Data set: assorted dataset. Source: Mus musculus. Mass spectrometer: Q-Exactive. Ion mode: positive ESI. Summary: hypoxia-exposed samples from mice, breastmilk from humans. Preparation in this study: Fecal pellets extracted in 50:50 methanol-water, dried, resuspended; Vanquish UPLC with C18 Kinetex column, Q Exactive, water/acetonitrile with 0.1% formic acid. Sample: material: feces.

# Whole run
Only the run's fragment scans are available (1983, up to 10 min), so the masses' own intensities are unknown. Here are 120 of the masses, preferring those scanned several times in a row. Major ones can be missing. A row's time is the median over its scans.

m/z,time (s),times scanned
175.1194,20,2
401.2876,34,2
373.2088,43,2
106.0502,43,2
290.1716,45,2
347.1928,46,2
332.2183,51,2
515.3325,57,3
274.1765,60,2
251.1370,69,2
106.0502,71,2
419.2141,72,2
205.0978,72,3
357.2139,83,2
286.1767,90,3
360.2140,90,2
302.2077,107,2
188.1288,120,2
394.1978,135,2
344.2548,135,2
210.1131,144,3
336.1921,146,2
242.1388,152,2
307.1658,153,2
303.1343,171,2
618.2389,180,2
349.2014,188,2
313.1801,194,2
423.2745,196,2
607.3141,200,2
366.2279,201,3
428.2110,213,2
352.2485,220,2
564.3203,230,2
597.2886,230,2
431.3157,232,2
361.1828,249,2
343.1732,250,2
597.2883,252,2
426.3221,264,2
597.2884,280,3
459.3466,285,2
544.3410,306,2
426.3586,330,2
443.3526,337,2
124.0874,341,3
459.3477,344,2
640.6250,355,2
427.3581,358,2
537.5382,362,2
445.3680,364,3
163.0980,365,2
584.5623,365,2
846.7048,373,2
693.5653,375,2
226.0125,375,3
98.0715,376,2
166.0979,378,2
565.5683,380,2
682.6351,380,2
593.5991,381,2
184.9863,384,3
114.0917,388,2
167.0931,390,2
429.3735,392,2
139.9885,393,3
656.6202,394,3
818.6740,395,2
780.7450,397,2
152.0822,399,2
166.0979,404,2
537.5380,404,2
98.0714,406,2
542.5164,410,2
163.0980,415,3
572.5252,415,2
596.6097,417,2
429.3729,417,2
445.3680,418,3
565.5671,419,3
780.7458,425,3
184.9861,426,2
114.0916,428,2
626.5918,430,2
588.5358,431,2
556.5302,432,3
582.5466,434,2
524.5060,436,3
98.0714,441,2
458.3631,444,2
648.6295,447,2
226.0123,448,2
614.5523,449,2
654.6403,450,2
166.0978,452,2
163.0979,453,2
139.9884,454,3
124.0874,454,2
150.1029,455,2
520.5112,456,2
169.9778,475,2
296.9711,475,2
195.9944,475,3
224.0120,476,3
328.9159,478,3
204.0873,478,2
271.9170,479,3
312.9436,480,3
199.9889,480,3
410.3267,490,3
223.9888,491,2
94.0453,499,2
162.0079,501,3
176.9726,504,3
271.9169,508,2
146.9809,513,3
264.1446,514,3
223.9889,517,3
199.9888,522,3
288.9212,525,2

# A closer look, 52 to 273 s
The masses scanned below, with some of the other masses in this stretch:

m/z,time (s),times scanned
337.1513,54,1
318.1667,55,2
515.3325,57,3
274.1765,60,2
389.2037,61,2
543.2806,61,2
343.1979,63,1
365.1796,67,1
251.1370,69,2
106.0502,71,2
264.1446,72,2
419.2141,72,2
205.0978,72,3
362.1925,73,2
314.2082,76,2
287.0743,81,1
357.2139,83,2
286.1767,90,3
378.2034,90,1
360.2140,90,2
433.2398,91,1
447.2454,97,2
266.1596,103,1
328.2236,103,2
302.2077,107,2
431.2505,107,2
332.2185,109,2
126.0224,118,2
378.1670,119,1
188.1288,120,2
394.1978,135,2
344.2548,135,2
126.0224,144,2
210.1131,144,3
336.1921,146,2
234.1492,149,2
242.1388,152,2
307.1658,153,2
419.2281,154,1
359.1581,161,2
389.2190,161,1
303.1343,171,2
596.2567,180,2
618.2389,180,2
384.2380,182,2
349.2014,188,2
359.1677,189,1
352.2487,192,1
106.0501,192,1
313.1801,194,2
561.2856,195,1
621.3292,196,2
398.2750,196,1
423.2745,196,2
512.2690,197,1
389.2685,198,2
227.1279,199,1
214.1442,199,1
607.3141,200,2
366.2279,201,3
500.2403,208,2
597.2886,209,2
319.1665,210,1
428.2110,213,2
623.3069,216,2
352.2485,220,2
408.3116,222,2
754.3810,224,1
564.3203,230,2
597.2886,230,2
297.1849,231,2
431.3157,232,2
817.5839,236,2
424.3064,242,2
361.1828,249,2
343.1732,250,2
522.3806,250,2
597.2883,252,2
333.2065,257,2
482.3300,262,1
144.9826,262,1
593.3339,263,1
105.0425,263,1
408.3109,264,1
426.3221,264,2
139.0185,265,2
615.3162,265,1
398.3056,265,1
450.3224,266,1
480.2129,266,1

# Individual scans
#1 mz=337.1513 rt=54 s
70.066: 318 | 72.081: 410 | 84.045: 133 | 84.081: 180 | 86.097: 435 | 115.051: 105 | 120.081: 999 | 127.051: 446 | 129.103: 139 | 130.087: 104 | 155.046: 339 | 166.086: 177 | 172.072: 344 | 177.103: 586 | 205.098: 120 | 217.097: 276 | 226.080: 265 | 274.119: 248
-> Likely formula C15H20N4O5 ([M+H]+, ion C15H21N4O5+). Estimated probability 0.80.
Peak assignments: 274.119 C14H16N3O3+ (CH5NO2 lost) | 217.097 C12H13N2O2+ (C3H8N2O3 lost) | 205.098 C11H13N2O2+ (C4H8N2O3 lost) | 177.103 C10H13N2O+ (C5H8N2O4 lost) | 172.072 C6H10N3O3+ (C9H11NO2 lost) | 166.086 C9H12NO2+ (C6H9N3O3 lost) | 155.046 C6H7N2O3+ (C9H14N2O2 lost) | 130.087 C6H12NO2+ | 129.103 C6H13N2O+ | 127.051 C5H7N2O2+ | 120.081 C8H10N+ | 115.051 C4H7N2O2+ | 86.097 C5H12N+ | 84.081 C5H10N+ | 84.045 C4H6NO+ | 72.081 C4H10N+ | 70.066 C4H8N+
Candidates for C15H20N4O5 [M+H]+, with the chance of each: Gly-Asn-Phe, NCC(=O)NC(CC(N)=O)C(=O)NC(Cc1ccccc1)C(=O)O: 26% | Asn-Gly-Phe, NC(=O)CC(N)C(=O)NCC(=O)NC(Cc1ccccc1)C(=O)O: 7% | other: 67%

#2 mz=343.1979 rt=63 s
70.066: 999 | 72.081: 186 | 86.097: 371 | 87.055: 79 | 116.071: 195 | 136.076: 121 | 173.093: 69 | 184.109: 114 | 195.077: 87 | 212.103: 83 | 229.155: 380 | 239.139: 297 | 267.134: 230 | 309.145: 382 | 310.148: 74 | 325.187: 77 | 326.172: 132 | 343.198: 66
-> Tentatively Asn-Pro-Ile, CCC(C)C(NC(=O)C1CCCN1C(=O)C(N)CC(N)=O)C(=O)O or a related isomer (C15H26N4O5, [M+H]+). Estimated probability 0.52.
Peak assignments: 343.198 C15H27N4O5+ (precursor) | 326.172 C15H24N3O5+ (NH3 lost) | 325.187 C15H25N4O4+ (H2O lost) | 267.134 C13H19N2O4+ (C2H8N2O lost) | 239.139 C12H19N2O3+ (C3H8N2O2 lost) | 229.155 C11H21N2O3+ (C4H6N2O2 lost) | 212.103 C9H14N3O3+ (C6H13NO2 lost) | 195.077 C9H11N2O3+ (C6H16N2O2 lost) | 184.109 C8H14N3O2+ (C7H13NO3 lost) | 173.093 C7H13N2O3+ (C8H14N2O2 lost) | 136.076 C8H10NO+ | 116.071 C5H10NO2+ | 87.055 C3H7N2O+ | 86.097 C5H12N+ | 72.081 C4H10N+ | 70.066 C4H8N+
Candidates for C15H26N4O5 [M+H]+, with the chance of each: Asn-Pro-Ile, CCC(C)C(NC(=O)C1CCCN1C(=O)C(N)CC(N)=O)C(=O)O: 14% | Asn-Pro-Leu, CC(C)CC(NC(=O)C1CCCN1C(=O)C(N)CC(N)=O)C(=O)O: 8% | other: 78%

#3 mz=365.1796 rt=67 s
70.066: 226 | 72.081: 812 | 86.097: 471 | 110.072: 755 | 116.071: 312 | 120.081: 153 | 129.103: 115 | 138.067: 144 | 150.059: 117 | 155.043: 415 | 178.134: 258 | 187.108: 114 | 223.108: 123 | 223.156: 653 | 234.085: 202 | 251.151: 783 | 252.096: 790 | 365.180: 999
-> Elutes with scan 2, and the two masses fit one molecule, C15H26N4O5, as [M+H]+ there and [M+Na]+ here. That would make the ion C15H26N4NaO5+.
Peak assignments: 365.180 C15H26N4NaO5+ (precursor) | 252.096 C9H15N3NaO4+ (C6H11NO lost) | 251.151 C12H19N4O2+ (C3H7NaO3 lost) | 234.085 C9H13N3NaO3+ (C6H13NO2 lost) | 223.156 C11H19N4O+ (C4H7NaO4 lost) | 223.108 C11H15N2O3+ (C4H11N2NaO2 lost) | 187.108 C8H15N2O3+ (C7H11N2NaO2 lost) | 178.134 C10H16N3+ (C5H10NNaO5 lost) | 155.043 C4H8N2NaO3+ | 138.067 C6H8N3O+ | 129.103 C6H13N2O+ | 120.081 C8H10N+ | 116.071 C5H10NO2+ | 110.072 C5H8N3+ | 86.097 C5H12N+ | 72.081 C4H10N+ | 70.066 C4H8N+

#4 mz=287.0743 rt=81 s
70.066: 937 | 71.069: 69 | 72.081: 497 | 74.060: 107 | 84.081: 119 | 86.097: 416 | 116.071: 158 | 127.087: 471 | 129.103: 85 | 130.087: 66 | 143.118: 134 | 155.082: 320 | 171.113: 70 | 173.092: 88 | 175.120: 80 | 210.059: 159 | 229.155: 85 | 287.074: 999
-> Fragments with one fitting formula: 155.082 C7H11N2O2+, 116.071 C5H10NO2+, 86.097 C5H12N+, 84.081 C5H10N+, 74.060 C3H8NO+, 72.081 C4H10N+, 70.066 C4H8N+.

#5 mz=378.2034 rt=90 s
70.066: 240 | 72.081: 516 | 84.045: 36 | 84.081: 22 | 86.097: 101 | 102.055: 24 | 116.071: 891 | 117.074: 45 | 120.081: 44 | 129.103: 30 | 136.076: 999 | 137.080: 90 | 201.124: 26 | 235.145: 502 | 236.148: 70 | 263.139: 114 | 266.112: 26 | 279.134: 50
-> Likely formula C19H27N3O5 ([M+H]+, ion C19H28N3O5+). Estimated probability 0.98. Likely class: Carboxylic acids and derivatives.
Peak assignments: 279.134 C14H19N2O4+ (C5H9NO lost) | 263.139 C14H19N2O3+ (C5H9NO2 lost) | 235.145 C13H19N2O2+ (C6H9NO3 lost) | 136.076 C8H10NO+ | 120.081 C8H10N+ | 116.071 C5H10NO2+ | 86.097 C5H12N+ | 72.081 C4H10N+ | 70.066 C4H8N+
Candidates for C19H27N3O5 [M+H]+, with the chance of each: Val-Tyr-Pro, CC(C)C(N)C(=O)NC(Cc1ccc(O)cc1)C(=O)N1CCCC1C(=O)O: 27% | Tyr-Val-Pro, CC(C)C(NC(=O)C(N)Cc1ccc(O)cc1)C(=O)N1CCCC1C(=O)O: 20% | other: 53%

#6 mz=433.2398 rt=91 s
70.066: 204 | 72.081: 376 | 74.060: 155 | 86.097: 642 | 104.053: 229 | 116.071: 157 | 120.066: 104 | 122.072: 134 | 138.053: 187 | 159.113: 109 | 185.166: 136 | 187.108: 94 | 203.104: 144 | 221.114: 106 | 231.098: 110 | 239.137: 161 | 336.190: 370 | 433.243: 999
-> Fragments with one fitting formula: 159.113 C7H15N2O2+, 122.072 C6H8N3+, 120.066 C4H10NO3+, 116.071 C5H10NO2+, 86.097 C5H12N+, 74.060 C3H8NO+, 72.081 C4H10N+, 70.066 C4H8N+.

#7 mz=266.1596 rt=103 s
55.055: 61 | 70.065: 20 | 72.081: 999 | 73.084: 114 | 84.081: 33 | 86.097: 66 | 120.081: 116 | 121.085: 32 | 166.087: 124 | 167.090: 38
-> Fragments with one fitting formula: 120.081 C8H10N+, 86.097 C5H12N+, 72.081 C4H10N+, 55.055 C4H7+. Ranked ion formulas (unconfirmed): C11H24NO6+, score 0.37.

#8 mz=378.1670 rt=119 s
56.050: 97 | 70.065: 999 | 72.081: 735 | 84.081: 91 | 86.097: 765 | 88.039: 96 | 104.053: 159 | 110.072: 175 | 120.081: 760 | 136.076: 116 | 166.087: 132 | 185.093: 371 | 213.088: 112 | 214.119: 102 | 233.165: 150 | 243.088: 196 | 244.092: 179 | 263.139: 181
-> Fragments with one fitting formula: 136.076 C8H10NO+, 120.081 C8H10N+, 110.072 C5H8N3+, 88.039 C3H6NO2+, 86.097 C5H12N+, 84.081 C5H10N+, 72.081 C4H10N+, 70.065 C4H8N+, 56.050 C3H6N+. Ranked ion formulas (unconfirmed): C18H24N3O6+, score 0.29.

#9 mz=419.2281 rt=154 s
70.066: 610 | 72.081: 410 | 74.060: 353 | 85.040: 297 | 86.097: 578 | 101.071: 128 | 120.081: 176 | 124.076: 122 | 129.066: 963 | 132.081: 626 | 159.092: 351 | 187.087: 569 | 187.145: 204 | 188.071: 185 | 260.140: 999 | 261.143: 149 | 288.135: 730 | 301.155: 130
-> Tentatively CCC(C)C(NC(=O)C(Cc1c[nH]c2ccccc12)NC(=O)C(N)C(C)O)C(=O)O or a related isomer (C21H30N4O5, [M+H]+). Estimated probability 0.52.
Peak assignments: 301.155 C17H21N2O3+ (C4H10N2O2 lost) | 288.135 C15H18N3O3+ (C6H13NO2 lost) | 260.140 C14H18N3O2+ (C7H13NO3 lost) | 188.071 C11H10NO2+ | 187.145 C9H19N2O2+ | 187.087 C11H11N2O+ | 159.092 C10H11N2+ | 132.081 C9H10N+ | 129.066 C5H9N2O2+ | 124.076 C7H10NO+ | 120.081 C8H10N+ | 101.071 C4H9N2O+ | 86.097 C5H12N+ | 85.040 C3H5N2O+ | 74.060 C3H8NO+ | 72.081 C4H10N+ | 70.066 C4H8N+

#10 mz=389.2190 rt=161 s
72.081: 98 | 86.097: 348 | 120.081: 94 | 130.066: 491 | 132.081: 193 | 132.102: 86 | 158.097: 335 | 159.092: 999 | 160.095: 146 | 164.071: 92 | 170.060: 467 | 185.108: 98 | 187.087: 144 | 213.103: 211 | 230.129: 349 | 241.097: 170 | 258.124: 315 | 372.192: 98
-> Tentatively CC(C)CC(NC(=O)C(C)NC(=O)C(N)Cc1c[nH]c2ccccc12)C(=O)O or a related isomer (C20H28N4O4, [M+H]+). Estimated probability 0.52.
Peak assignments: 372.192 C20H26N3O4+ (NH3 lost) | 258.124 C14H16N3O2+ (C6H13NO2 lost) | 241.097 C14H13N2O2+ (C6H16N2O2 lost) | 230.129 C13H16N3O+ (C7H13NO3 lost) | 213.103 C13H13N2O+ (C7H16N2O3 lost) | 187.087 C11H11N2O+ | 185.108 C12H13N2+ | 170.060 C11H8NO+ | 164.071 C9H10NO2+ | 159.092 C10H11N2+ | 158.097 C11H12N+ | 132.102 C6H14NO2+ | 132.081 C9H10N+ | 130.066 C9H8N+ | 120.081 C8H10N+ | 86.097 C5H12N+ | 72.081 C4H10N+
Candidates for C20H28N4O4 [M+H]+, with the chance of each: CC(C)CC(NC(=O)C(C)NC(=O)C(N)Cc1c[nH]c2ccccc12)C(=O)O: 15% | CCC(C)C(NC(=O)C(C)NC(=O)C(N)Cc1c[nH]c2ccccc12)C(=O)O: 8% | other: 77%

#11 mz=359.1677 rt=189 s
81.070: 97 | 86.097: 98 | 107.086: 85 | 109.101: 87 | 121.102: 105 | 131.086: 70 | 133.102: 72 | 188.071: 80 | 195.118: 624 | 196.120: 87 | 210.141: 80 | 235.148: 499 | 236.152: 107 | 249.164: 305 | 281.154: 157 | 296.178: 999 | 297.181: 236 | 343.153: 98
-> Tentative composition C21H27O3S+. Estimated probability 0.54.
Peak assignments: 296.178 C20H24O2+• | 281.154 C19H21O2+ (C2H6OS lost) | 249.164 C19H21+ (C2H6O3S lost) | 235.148 C18H19+ (C3H8O3S lost) | 195.118 C15H15+ (C6H12O3S lost) | 133.102 C10H13+ | 131.086 C10H11+ | 121.102 C9H13+ | 109.101 C8H13+ | 107.086 C8H11+ | 81.070 C6H9+

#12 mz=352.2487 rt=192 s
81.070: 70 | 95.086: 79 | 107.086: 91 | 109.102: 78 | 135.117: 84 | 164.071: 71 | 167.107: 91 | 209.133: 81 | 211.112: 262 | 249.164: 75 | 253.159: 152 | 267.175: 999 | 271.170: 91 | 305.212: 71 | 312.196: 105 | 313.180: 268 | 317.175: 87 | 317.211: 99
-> Likely formula C20H30O4 ([M+NH4]+, ion C20H34NO4+). Estimated probability 0.98.
Peak assignments: 317.211 C20H29O3+ (H2O + NH3 lost) | 305.212 C19H29O3+ (CH5NO lost) | 271.170 C18H23O2+ | 267.175 C19H23O+ | 253.159 C18H21O+ | 249.164 C19H21+ | 167.107 C10H15O2+ (C10H19NO2 lost) | 164.071 C9H10NO2+ (C11H24O2 lost) | 135.117 C10H15+ | 109.102 C8H13+ | 107.086 C8H11+ | 95.086 C7H11+ | 81.070 C6H9+

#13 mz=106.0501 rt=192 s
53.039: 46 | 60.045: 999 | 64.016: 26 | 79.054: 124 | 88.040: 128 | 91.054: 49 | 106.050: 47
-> [M+H]+ of C3H7NO3, probably SERINE, NC(CO)C(=O)O. Estimated probability 0.83.
Peak assignments: 106.050 C3H8NO3+ (precursor) | 88.040 C3H6NO2+ (H2O lost) | 60.045 C2H6NO+ (CH2O2 lost)
Candidates for C3H7NO3 [M+H]+, with the chance of each: SERINE, NC(CO)C(=O)O: 83% | other: 17%

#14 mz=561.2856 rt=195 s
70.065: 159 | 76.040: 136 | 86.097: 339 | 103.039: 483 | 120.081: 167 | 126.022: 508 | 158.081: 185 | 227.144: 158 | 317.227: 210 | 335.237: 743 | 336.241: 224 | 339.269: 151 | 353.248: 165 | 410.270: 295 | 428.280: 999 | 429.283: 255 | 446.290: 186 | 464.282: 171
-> Likely formula C26H41NO9S ([M+NH4]+, ion C26H45N2O9S+). Estimated probability 0.89.
Peak assignments: 428.280 C23H40O7+• | 339.269 C24H35O+ | 227.144 C16H19O+ | 158.081 C7H12NO3+ | 126.022 C2H8NO3S+ | 120.081 C8H10N+ | 103.039 C4H7O3+ | 86.097 C5H12N+ | 76.040 C2H6NO2+ | 70.065 C4H8N+
Candidates for C26H41NO9S [M+NH4]+, with the chance of each: CC(CCC(=O)NCC(=O)O)C1CCC2C3C(=O)CC4CC(OS(=O)(=O)O)CCC4(C)C3CC(O)C12C (in silico): 10% | CC(CCC(=O)NCC(=O)O)C1CCC2C3C(=O)CC4CC(O)CCC4(C)C3CC(OS(=O)(=O)O)C12C (in silico): 3% | other: 87%

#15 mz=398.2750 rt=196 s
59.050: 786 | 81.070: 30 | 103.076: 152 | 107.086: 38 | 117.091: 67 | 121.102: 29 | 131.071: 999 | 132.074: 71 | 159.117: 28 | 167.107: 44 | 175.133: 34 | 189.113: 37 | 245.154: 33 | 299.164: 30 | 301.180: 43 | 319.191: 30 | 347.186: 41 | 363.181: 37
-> Likely formula C18H36O8 ([M+NH4]+, ion C18H40NO8+). Estimated probability 0.96.
Peak assignments: 167.107 C10H15O2+ | 131.071 C6H11O3+ | 117.091 C6H13O2+ | 103.076 C5H11O2+ | 59.050 C3H7O+
Candidates for C18H36O8 [M+NH4]+, with the chance of each: CC(O)COC(C)COC(C)COC(C)COC(C)COC(C)C(=O)O (in silico): 20% | CC(O)COC(C)COC(C)COC(C)C(=O)OC(C)COC(C)CO: 3% | other: 77%

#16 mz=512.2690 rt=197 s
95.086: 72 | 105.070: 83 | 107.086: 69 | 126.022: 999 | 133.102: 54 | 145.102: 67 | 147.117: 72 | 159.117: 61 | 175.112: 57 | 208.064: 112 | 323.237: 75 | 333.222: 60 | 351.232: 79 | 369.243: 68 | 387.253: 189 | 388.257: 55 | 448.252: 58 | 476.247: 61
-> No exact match. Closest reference: taurohyocholic acid, CC(CCC(=O)NCCS(=O)(=O)O)C1CCC2C3C(O)C(O)C4CC(O)CCC4(C)C3CCC12C ([M+H-2H2O]+ 480.2778), shifted by +31.9898 (+O2). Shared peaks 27, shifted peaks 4. That gives C26H42NO7S+. Probably two more oxygens; the site is not known. The scaffold is a hypothesis.
Peak assignments: 387.253 C24H35O4+ (C2H7NO3S lost) | 369.243 C24H33O3+ | 351.232 C24H31O2+ | 208.064 C7H14NO4S+ | 175.112 C12H15O+ | 159.117 C12H15+ | 147.117 C11H15+ | 145.102 C11H13+ | 133.102 C10H13+ | 126.022 C2H8NO3S+ | 107.086 C8H11+ | 105.070 C8H9+ | 95.086 C7H11+

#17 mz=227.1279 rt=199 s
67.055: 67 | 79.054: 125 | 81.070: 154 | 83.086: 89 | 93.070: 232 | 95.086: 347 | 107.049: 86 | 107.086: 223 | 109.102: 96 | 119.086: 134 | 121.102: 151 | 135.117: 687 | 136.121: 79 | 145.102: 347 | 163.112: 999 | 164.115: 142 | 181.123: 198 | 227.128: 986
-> Level 3: related to the [M+H]+ ion of Dodecanedioic acid, O=C(O)CCCCCCCCCCC(=O)O, with -H4 (-4.0313 Da). 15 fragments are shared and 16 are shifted. So [M+H]+ of C12H18O4. The formula is firmer than the structure.
Peak assignments: 227.128 C12H19O4+ (precursor) | 181.123 C11H17O2+ (CH2O2 lost) | 163.112 C11H15O+ (CH2O2 + H2O lost) | 145.102 C11H13+ | 135.117 C10H15+ (C2H4O4 lost) | 121.102 C9H13+ (C3H6O4 lost) | 119.086 C9H11+ (C3H8O4 lost) | 109.102 C8H13+ (C4H6O4 lost) | 107.086 C8H11+ (C4H8O4 lost) | 107.049 C7H7O+ (C5H12O3 lost) | 95.086 C7H11+ (C5H8O4 lost) | 93.070 C7H9+ (C5H10O4 lost) | 83.086 C6H11+ (C6H8O4 lost) | 81.070 C6H9+ (C6H10O4 lost) | 79.054 C6H7+ (C6H12O4 lost) | 67.055 C5H7+ (C7H12O4 lost)

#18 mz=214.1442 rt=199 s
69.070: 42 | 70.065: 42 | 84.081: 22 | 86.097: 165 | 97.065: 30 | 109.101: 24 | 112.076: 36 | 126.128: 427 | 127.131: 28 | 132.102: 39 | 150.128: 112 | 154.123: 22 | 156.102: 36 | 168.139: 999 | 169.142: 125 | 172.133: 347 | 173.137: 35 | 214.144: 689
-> Likely formula C11H19NO3 ([M+H]+, ion C11H20NO3+). Estimated probability 0.97. Likely class: Carboxylic acids and derivatives.
Peak assignments: 214.144 C11H20NO3+ (precursor) | 172.133 C9H18NO2+ (C2H2O lost) | 168.139 C10H18NO+ (CH2O2 lost) | 150.128 C10H16N+ (CH2O2 + H2O lost) | 126.128 C8H16N+ (C3H4O3 lost) | 86.097 C5H12N+ (C6H8O3 lost) | 70.065 C4H8N+ (C7H12O3 lost) | 69.070 C5H9+ (C6H11NO3 lost)
Candidates for C11H19NO3 [M+H]+, with the chance of each: 4-methyl-2-[[(Z)-4-oxopent-2-en-2-yl]amino]pentanoic acid, CC(=O)C=C(C)NC(CC(C)C)C(=O)O: 30% | CCC(C)C(NC(C)=CC(C)=O)C(=O)O (in silico): 3% | other: 67%

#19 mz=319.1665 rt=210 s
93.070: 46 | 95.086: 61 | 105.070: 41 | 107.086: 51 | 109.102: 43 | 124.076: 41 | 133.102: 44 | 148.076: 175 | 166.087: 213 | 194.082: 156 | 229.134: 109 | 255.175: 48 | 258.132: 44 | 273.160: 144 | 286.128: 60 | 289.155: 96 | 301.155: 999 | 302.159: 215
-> Tentative composition C17H23N2O4+. This ion alone may not settle the call. Estimated probability 0.62.
Peak assignments: 301.155 C17H21N2O3+ (H2O lost) | 289.155 C16H21N2O3+ (CH2O lost) | 273.160 C16H21N2O2+ (CH2O2 lost) | 229.134 C14H17N2O+ (C3H6O3 lost) | 194.082 C10H12NO3+ (C7H11NO lost) | 166.087 C9H12NO2+ (C8H11NO2 lost) | 148.076 C9H10NO+ (C8H13NO3 lost) | 133.102 C10H13+ (C7H10N2O4 lost) | 124.076 C7H10NO+ (C10H13NO3 lost) | 109.102 C8H13+ | 107.086 C8H11+ | 105.070 C8H9+ | 95.086 C7H11+ | 93.070 C7H9+

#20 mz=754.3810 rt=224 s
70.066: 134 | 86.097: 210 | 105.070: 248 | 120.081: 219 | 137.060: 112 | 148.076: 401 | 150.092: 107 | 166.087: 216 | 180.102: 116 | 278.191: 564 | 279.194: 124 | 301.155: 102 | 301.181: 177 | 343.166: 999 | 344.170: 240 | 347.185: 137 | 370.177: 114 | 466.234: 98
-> Fragments with one fitting formula: 150.092 C9H12NO+, 137.060 C8H9O2+, 120.081 C8H10N+, 105.070 C8H9+, 86.097 C5H12N+, 70.066 C4H8N+.

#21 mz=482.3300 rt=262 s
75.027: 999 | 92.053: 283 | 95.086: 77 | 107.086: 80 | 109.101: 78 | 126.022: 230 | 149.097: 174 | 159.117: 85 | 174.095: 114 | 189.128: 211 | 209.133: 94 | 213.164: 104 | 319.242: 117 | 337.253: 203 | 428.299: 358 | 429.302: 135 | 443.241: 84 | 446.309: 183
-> [M+H]+ of C27H47NO4S; best candidate, uncertain: CSCCNC(=O)CCC(C)C1CCC2C3C(O)C(O)C4CC(O)CCC4(C)C3CCC12C. Estimated probability 0.53.
Peak assignments: 446.309 C27H44NO2S+ (2 H2O lost) | 428.299 C27H42NOS+ (3 H2O lost) | 337.253 C24H33O+ | 319.242 C24H31+ | 213.164 C16H21+ | 209.133 C16H17+ | 189.128 C13H17O+ | 174.095 C8H16NOS+ | 159.117 C12H15+ | 149.097 C10H13O+ | 126.022 C2H8NO3S+ | 109.101 C8H13+ | 107.086 C8H11+ | 95.086 C7H11+ | 92.053 C3H10NS+ | 75.027 C3H7S+
Candidates for C27H47NO4S [M+H]+, with the chance of each: CSCCNC(=O)CCC(C)C1CCC2C3C(O)C(O)C4CC(O)CCC4(C)C3CCC12C: 53% | CSCCNC(=O)CCC(C)C1CCC2C3C(O)CC4CC(O)CCC4(C)C3CC(O)C12C: 17% | other: 30%

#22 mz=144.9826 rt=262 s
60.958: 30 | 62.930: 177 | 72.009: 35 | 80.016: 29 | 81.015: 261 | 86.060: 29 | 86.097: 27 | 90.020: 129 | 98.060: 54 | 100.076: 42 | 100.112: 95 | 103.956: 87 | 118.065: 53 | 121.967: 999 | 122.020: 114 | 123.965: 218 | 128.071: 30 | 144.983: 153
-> Reads as inorganic or metal-containing ion. Estimated probability 0.80.

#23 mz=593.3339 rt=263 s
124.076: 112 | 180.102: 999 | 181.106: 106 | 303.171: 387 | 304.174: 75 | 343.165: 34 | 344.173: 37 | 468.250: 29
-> [M+H]+ of C33H44N4O6; best candidate, uncertain: Urobilinogen, CCC1=C(C)C(Cc2[nH]c(Cc3[nH]c(CC4NC(=O)C(C)=C4CC)c(C)c3CCC(=O)O)c(CCC(=O)O)c2C)NC1=O. Estimated probability 0.65.
Peak assignments: 303.171 C17H23N2O3+ | 180.102 C10H14NO2+ | 124.076 C7H10NO+
Candidates for C33H44N4O6 [M+H]+, with the chance of each: Urobilinogen, CCC1=C(C)C(Cc2[nH]c(Cc3[nH]c(CC4NC(=O)C(C)=C4CC)c(C)c3CCC(=O)O)c(CCC(=O)O)c2C)NC1=O: 65% | CCC1=C(C)C(Cc2[nH]c(Cc3[nH]c(CC4NC(=O)C(CC)=C4C)c(C)c3CCC(=O)O)c(CCC(=O)O)c2C)NC1=O: 6% | other: 29%

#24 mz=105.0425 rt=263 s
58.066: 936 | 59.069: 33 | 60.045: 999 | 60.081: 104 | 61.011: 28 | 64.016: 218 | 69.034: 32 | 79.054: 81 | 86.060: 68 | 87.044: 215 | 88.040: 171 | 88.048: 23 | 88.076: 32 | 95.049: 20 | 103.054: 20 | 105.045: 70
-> Ion formula C4H6N2Na+; adduct and structure open. This ion alone may not settle the call. Some main peaks are unassigned, so the spectrum may be mixed.

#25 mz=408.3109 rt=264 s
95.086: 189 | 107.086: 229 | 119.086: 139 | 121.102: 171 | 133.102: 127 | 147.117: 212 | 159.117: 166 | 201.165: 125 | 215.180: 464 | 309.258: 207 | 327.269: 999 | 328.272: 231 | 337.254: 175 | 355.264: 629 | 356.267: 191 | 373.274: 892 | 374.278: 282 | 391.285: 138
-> [M+NH4]+ of C24H38O4; probably 12-Ketolithocholic acid, CC(CCC(=O)O)C1CCC2C3CCC4CC(O)CCC4(C)C3CC(=O)C12C or a near isomer. Estimated probability 0.84.
Peak assignments: 391.285 C24H39O4+ (NH3 lost) | 373.274 C24H37O3+ (H2O + NH3 lost) | 355.264 C24H35O2+ (2 H2O + NH3 lost) | 337.254 C24H33O+ | 327.269 C23H35O+ | 309.258 C23H33+ | 215.180 C16H23+ (C8H19NO4 lost) | 201.165 C15H21+ | 159.117 C12H15+ | 147.117 C11H15+ | 133.102 C10H13+ | 121.102 C9H13+ | 119.086 C9H11+ | 107.086 C8H11+ | 95.086 C7H11+
Candidates for C24H38O4 [M+NH4]+, with the chance of each: 12-Ketolithocholic acid, CC(CCC(=O)O)C1CCC2C3CCC4CC(O)CCC4(C)C3CC(=O)C12C: 28% | 3a,7k-chenodeoxy-cholic-acid, CC(CCC(=O)O)C1CCC2C3C(=O)CC4CC(O)CCC4(C)C3CCC12C: 13% | 3beta-Hydroxy-11-oxo-5beta-cholan-24-oic Acid, CC(CCC(=O)O)C1CCC2C3CCC4CC(O)CCC4(C)C3C(=O)CC12C: 5% | 7beta-Hydroxy-12-oxo-5beta-cholan-24-oic Acid, CC(CCC(=O)O)C1CCC2C3C(O)CC4CCCCC4(C)C3CC(=O)C12C: 4% | CC(CCC(=O)O)C1CCC2C3CC(=O)C4CC(O)CCC4(C)C3CCC12C: 4% | other: 46%

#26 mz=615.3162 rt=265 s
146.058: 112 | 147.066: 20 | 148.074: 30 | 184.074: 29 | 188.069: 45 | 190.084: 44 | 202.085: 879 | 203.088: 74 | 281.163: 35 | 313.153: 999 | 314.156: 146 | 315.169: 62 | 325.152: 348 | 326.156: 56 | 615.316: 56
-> Elutes with scan 23, and the two masses fit one molecule, C33H44N4O6, as [M+H]+ there and [M+Na]+ here. [M+Na]+ of C33H44N4O6, probably Urobilinogen, CCC1=C(C)C(Cc2[nH]c(Cc3[nH]c(CC4NC(=O)C(C)=C4CC)c(C)c3CCC(=O)O)c(CCC(=O)O)c2C)NC1=O. Estimated probability 0.73.
Peak assignments: 615.316 C33H44N4NaO6+ (precursor) | 315.169 C16H24N2NaO3+ | 202.085 C10H13NNaO2+ | 190.084 C9H13NNaO2+ | 188.069 C9H11NNaO2+ | 146.058 C7H9NNaO+
Candidates for C33H44N4O6 [M+Na]+, with the chance of each: Urobilinogen, CCC1=C(C)C(Cc2[nH]c(Cc3[nH]c(CC4NC(=O)C(C)=C4CC)c(C)c3CCC(=O)O)c(CCC(=O)O)c2C)NC1=O: 73% | CCC1=C(C)C(Cc2[nH]c(Cc3[nH]c(CC4NC(=O)C(CC)=C4C)c(C)c3CCC(=O)O)c(CCC(=O)O)c2C)NC1=O: 8% | other: 19%

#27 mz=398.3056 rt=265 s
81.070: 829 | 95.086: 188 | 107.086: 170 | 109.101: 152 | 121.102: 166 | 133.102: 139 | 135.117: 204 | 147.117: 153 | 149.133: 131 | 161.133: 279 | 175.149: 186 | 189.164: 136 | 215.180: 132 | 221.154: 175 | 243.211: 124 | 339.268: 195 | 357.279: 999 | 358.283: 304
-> Tentative composition C26H40NO2+. Estimated probability 0.65.
Peak assignments: 357.279 C24H37O2+ (C2H3N lost) | 339.268 C24H35O+ (C2H5NO lost) | 243.211 C18H27+ (C8H13NO2 lost) | 221.154 C14H21O2+ (C12H19N lost) | 215.180 C16H23+ (C10H17NO2 lost) | 189.164 C14H21+ | 175.149 C13H19+ | 161.133 C12H17+ | 149.133 C11H17+ | 147.117 C11H15+ | 135.117 C10H15+ | 133.102 C10H13+ | 121.102 C9H13+ | 109.101 C8H13+ | 107.086 C8H11+ | 95.086 C7H11+ | 81.070 C6H9+
Candidates for C26H43NO4 [M+H-2H2O]+, with the chance of each: CC(=O)NC1CC2CC(O)CCC2(C)C2CCC3(C)C(C(C)CCC(=O)O)CCC3C12: 10% | CC(=O)NC1CCC2(C)C(C1)CC(O)C1C2CCC2(C)C(C(C)CCC(=O)O)CCC12 (in silico): 7% | other: 83%

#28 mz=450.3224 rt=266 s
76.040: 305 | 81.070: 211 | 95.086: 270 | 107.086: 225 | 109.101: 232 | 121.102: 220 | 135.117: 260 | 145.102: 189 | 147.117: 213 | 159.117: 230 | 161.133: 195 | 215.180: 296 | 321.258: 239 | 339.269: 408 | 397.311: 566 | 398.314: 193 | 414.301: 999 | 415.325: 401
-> [M+H]+ of C26H43NO5; probably glycodeoxycholic acid, CC(CCC(=O)NCC(=O)O)C1CCC2C3CCC4CC(O)CCC4(C)C3CC(O)C12C or a near isomer. Estimated probability 0.84. Likely class: Steroids and steroid derivatives.
Peak assignments: 414.301 C26H40NO3+ (2 H2O lost) | 339.269 C24H35O+ | 321.258 C24H33+ | 215.180 C16H23+ | 161.133 C12H17+ | 159.117 C12H15+ | 147.117 C11H15+ | 145.102 C11H13+ | 135.117 C10H15+ | 121.102 C9H13+ | 109.101 C8H13+ | 107.086 C8H11+ | 95.086 C7H11+ | 81.070 C6H9+ | 76.040 C2H6NO2+
Candidates for C26H43NO5 [M+H]+, with the chance of each: glycodeoxycholic acid, CC(CCC(=O)NCC(=O)O)C1CCC2C3CCC4CC(O)CCC4(C)C3CC(O)C12C: 31% | Glycoursodeoxycholic acid, CC(CCC(=O)NCC(=O)O)C1CCC2C3C(O)CC4CC(O)CCC4(C)C3CCC12C: 5% | other: 64%

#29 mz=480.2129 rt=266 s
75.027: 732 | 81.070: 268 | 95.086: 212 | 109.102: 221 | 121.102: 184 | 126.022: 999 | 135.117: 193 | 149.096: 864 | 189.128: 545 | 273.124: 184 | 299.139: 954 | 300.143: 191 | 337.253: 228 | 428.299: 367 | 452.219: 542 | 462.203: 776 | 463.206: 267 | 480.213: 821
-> Tentative composition C26H30N3O6+. Estimated probability 0.78.
Peak assignments: 480.213 C26H30N3O6+ (precursor) | 462.203 C26H28N3O5+ (H2O lost) | 452.219 C25H30N3O5+ (CO lost) | 299.139 C17H19N2O3+ (C9H11NO3 lost) | 273.124 C15H17N2O3+ | 189.128 C13H17O+ | 149.096 C10H13O+ | 135.117 C10H15+ | 121.102 C9H13+ | 109.102 C8H13+ | 95.086 C7H11+ | 81.070 C6H9+
Candidates for C26H29N3O6 [M+H]+, with the chance of each: C=CC1=C(C)C(=Cc2[nH]c(Cc3[nH]c(C=O)c(C)c3CCC(=O)O)c(CCC(=O)O)c2C)NC1=O: 5% | C=CC1=C(C)C(=O)NC1=Cc1[nH]c(Cc2[nH]c(C=O)c(C)c2CCC(=O)O)c(CCC(=O)O)c1C: 5% | other: 90%

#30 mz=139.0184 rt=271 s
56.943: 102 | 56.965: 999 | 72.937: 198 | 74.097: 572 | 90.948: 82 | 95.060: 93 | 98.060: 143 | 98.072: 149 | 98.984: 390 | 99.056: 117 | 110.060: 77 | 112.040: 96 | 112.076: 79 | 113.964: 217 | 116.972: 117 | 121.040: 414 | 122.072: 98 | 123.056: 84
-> Not annotated.

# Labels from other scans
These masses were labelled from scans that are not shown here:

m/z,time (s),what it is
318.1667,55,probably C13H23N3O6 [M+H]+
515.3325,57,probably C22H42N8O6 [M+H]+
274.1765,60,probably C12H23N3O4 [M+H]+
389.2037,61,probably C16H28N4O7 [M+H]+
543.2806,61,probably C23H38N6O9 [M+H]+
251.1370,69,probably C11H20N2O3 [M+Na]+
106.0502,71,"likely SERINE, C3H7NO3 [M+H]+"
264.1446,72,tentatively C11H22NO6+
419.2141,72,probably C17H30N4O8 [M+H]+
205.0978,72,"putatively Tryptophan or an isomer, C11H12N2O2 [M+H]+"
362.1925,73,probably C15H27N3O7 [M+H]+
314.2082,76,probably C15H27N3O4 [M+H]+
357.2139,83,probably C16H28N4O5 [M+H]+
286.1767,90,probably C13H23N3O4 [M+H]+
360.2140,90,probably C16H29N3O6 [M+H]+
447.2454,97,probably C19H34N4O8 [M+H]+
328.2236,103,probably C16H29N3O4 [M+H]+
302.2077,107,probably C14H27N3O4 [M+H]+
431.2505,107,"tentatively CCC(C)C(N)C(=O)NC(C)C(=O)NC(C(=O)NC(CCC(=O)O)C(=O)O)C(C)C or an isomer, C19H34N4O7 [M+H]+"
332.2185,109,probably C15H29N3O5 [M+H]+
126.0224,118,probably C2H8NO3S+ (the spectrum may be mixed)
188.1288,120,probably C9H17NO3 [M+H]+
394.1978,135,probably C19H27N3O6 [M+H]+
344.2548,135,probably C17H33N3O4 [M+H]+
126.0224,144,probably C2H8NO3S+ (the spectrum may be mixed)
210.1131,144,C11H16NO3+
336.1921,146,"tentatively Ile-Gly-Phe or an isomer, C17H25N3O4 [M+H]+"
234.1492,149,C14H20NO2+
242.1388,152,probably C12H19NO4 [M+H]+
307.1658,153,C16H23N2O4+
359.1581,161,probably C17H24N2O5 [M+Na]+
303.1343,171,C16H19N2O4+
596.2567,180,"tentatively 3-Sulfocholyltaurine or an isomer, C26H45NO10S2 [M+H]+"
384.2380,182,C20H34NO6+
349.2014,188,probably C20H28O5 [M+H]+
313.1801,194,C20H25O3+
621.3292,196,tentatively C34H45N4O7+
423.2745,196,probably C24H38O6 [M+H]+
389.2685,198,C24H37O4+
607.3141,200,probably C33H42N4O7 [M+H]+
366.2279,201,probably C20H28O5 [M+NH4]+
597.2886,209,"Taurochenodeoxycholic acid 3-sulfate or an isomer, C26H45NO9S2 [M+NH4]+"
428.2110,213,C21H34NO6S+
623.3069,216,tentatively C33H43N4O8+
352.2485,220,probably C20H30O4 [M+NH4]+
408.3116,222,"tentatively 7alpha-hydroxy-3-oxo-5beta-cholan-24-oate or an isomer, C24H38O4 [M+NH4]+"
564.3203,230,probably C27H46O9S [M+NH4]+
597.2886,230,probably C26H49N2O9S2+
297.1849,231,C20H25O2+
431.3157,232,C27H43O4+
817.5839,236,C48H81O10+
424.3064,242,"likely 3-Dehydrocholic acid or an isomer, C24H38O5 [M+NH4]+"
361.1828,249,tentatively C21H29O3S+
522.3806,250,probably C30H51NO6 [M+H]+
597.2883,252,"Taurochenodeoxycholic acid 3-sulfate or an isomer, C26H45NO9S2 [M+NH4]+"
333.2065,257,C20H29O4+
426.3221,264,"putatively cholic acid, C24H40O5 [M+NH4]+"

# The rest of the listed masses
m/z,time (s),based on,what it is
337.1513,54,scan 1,probably C15H20N4O5 [M+H]+
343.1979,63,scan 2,"tentatively Asn-Pro-Ile or an isomer, C15H26N4O5 [M+H]+"
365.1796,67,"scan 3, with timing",probably [M+Na]+ of the molecule that gives 343.1979 (tentatively Asn-Pro-Ile or an isomer)
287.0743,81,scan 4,not assigned
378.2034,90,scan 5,probably C19H27N3O5 [M+H]+
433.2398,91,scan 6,not assigned
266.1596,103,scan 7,not assigned
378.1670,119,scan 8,not assigned
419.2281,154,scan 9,"tentatively CCC(C)C(NC(=O)C(Cc1c[nH]c2ccccc12)NC(=O)C(N)C(C)O)C(=O)O or an isomer, C21H30N4O5 [M+H]+"
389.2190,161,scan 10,"tentatively CC(C)CC(NC(=O)C(C)NC(=O)C(N)Cc1c[nH]c2ccccc12)C(=O)O or an isomer, C20H28N4O4 [M+H]+"
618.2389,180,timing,probably [M+Na]+ of the molecule that gives 596.2567 (tentatively 3-Sulfocholyltaurine or an isomer)
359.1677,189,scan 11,tentatively C21H27O3S+
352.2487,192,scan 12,probably C20H30O4 [M+NH4]+
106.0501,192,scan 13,"likely SERINE, C3H7NO3 [M+H]+"
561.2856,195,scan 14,probably C26H41NO9S [M+NH4]+
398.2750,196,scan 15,probably C18H36O8 [M+NH4]+
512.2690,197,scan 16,C26H42NO7S+
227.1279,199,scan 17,probably C12H18O4 [M+H]+
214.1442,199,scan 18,probably C11H19NO3 [M+H]+
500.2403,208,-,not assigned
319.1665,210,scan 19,tentatively C17H23N2O4+
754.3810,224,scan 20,not assigned
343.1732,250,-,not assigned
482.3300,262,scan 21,"tentatively CSCCNC(=O)CCC(C)C1CCC2C3C(O)C(O)C4CC(O)CCC4(C)C3CCC12C, C27H47NO4S [M+H]+"
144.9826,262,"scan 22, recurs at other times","probably an inorganic or metal-containing ion (perhaps background, or a peak's tail)"
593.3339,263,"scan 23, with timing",probably [M+H]+ of the molecule that gives 615.3162 (likely Urobilinogen)
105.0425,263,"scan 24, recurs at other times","probably C4H6N2Na+ (the spectrum may be mixed) (perhaps background, or a peak's tail)"
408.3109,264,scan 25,"likely 12-Ketolithocholic acid or an isomer, C24H38O4 [M+NH4]+"
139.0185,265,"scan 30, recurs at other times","not assigned (perhaps background, or a peak's tail)"
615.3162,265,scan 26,"likely Urobilinogen, C33H44N4O6 [M+Na]+"
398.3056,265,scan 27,tentatively C26H40NO2+
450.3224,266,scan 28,"likely glycodeoxycholic acid or an isomer, C26H43NO5 [M+H]+"
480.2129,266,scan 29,tentatively C26H30N3O6+

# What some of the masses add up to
- At 63 s, 2 masses probably come from one molecule, tentatively Asn-Pro-Ile or an isomer (C15H26N4O5): 343.1979 [M+H]+ and 365.1796 [M+Na]+.
- At 180 s, 2 masses probably come from one molecule, tentatively 3-Sulfocholyltaurine or an isomer (C26H45NO10S2): 596.2567 [M+H]+ and 618.2389 [M+Na]+.
- At 265 s, 2 masses probably come from one molecule, likely Urobilinogen (C33H44N4O6): 615.3162 [M+Na]+ and 593.3339 [M+H]+.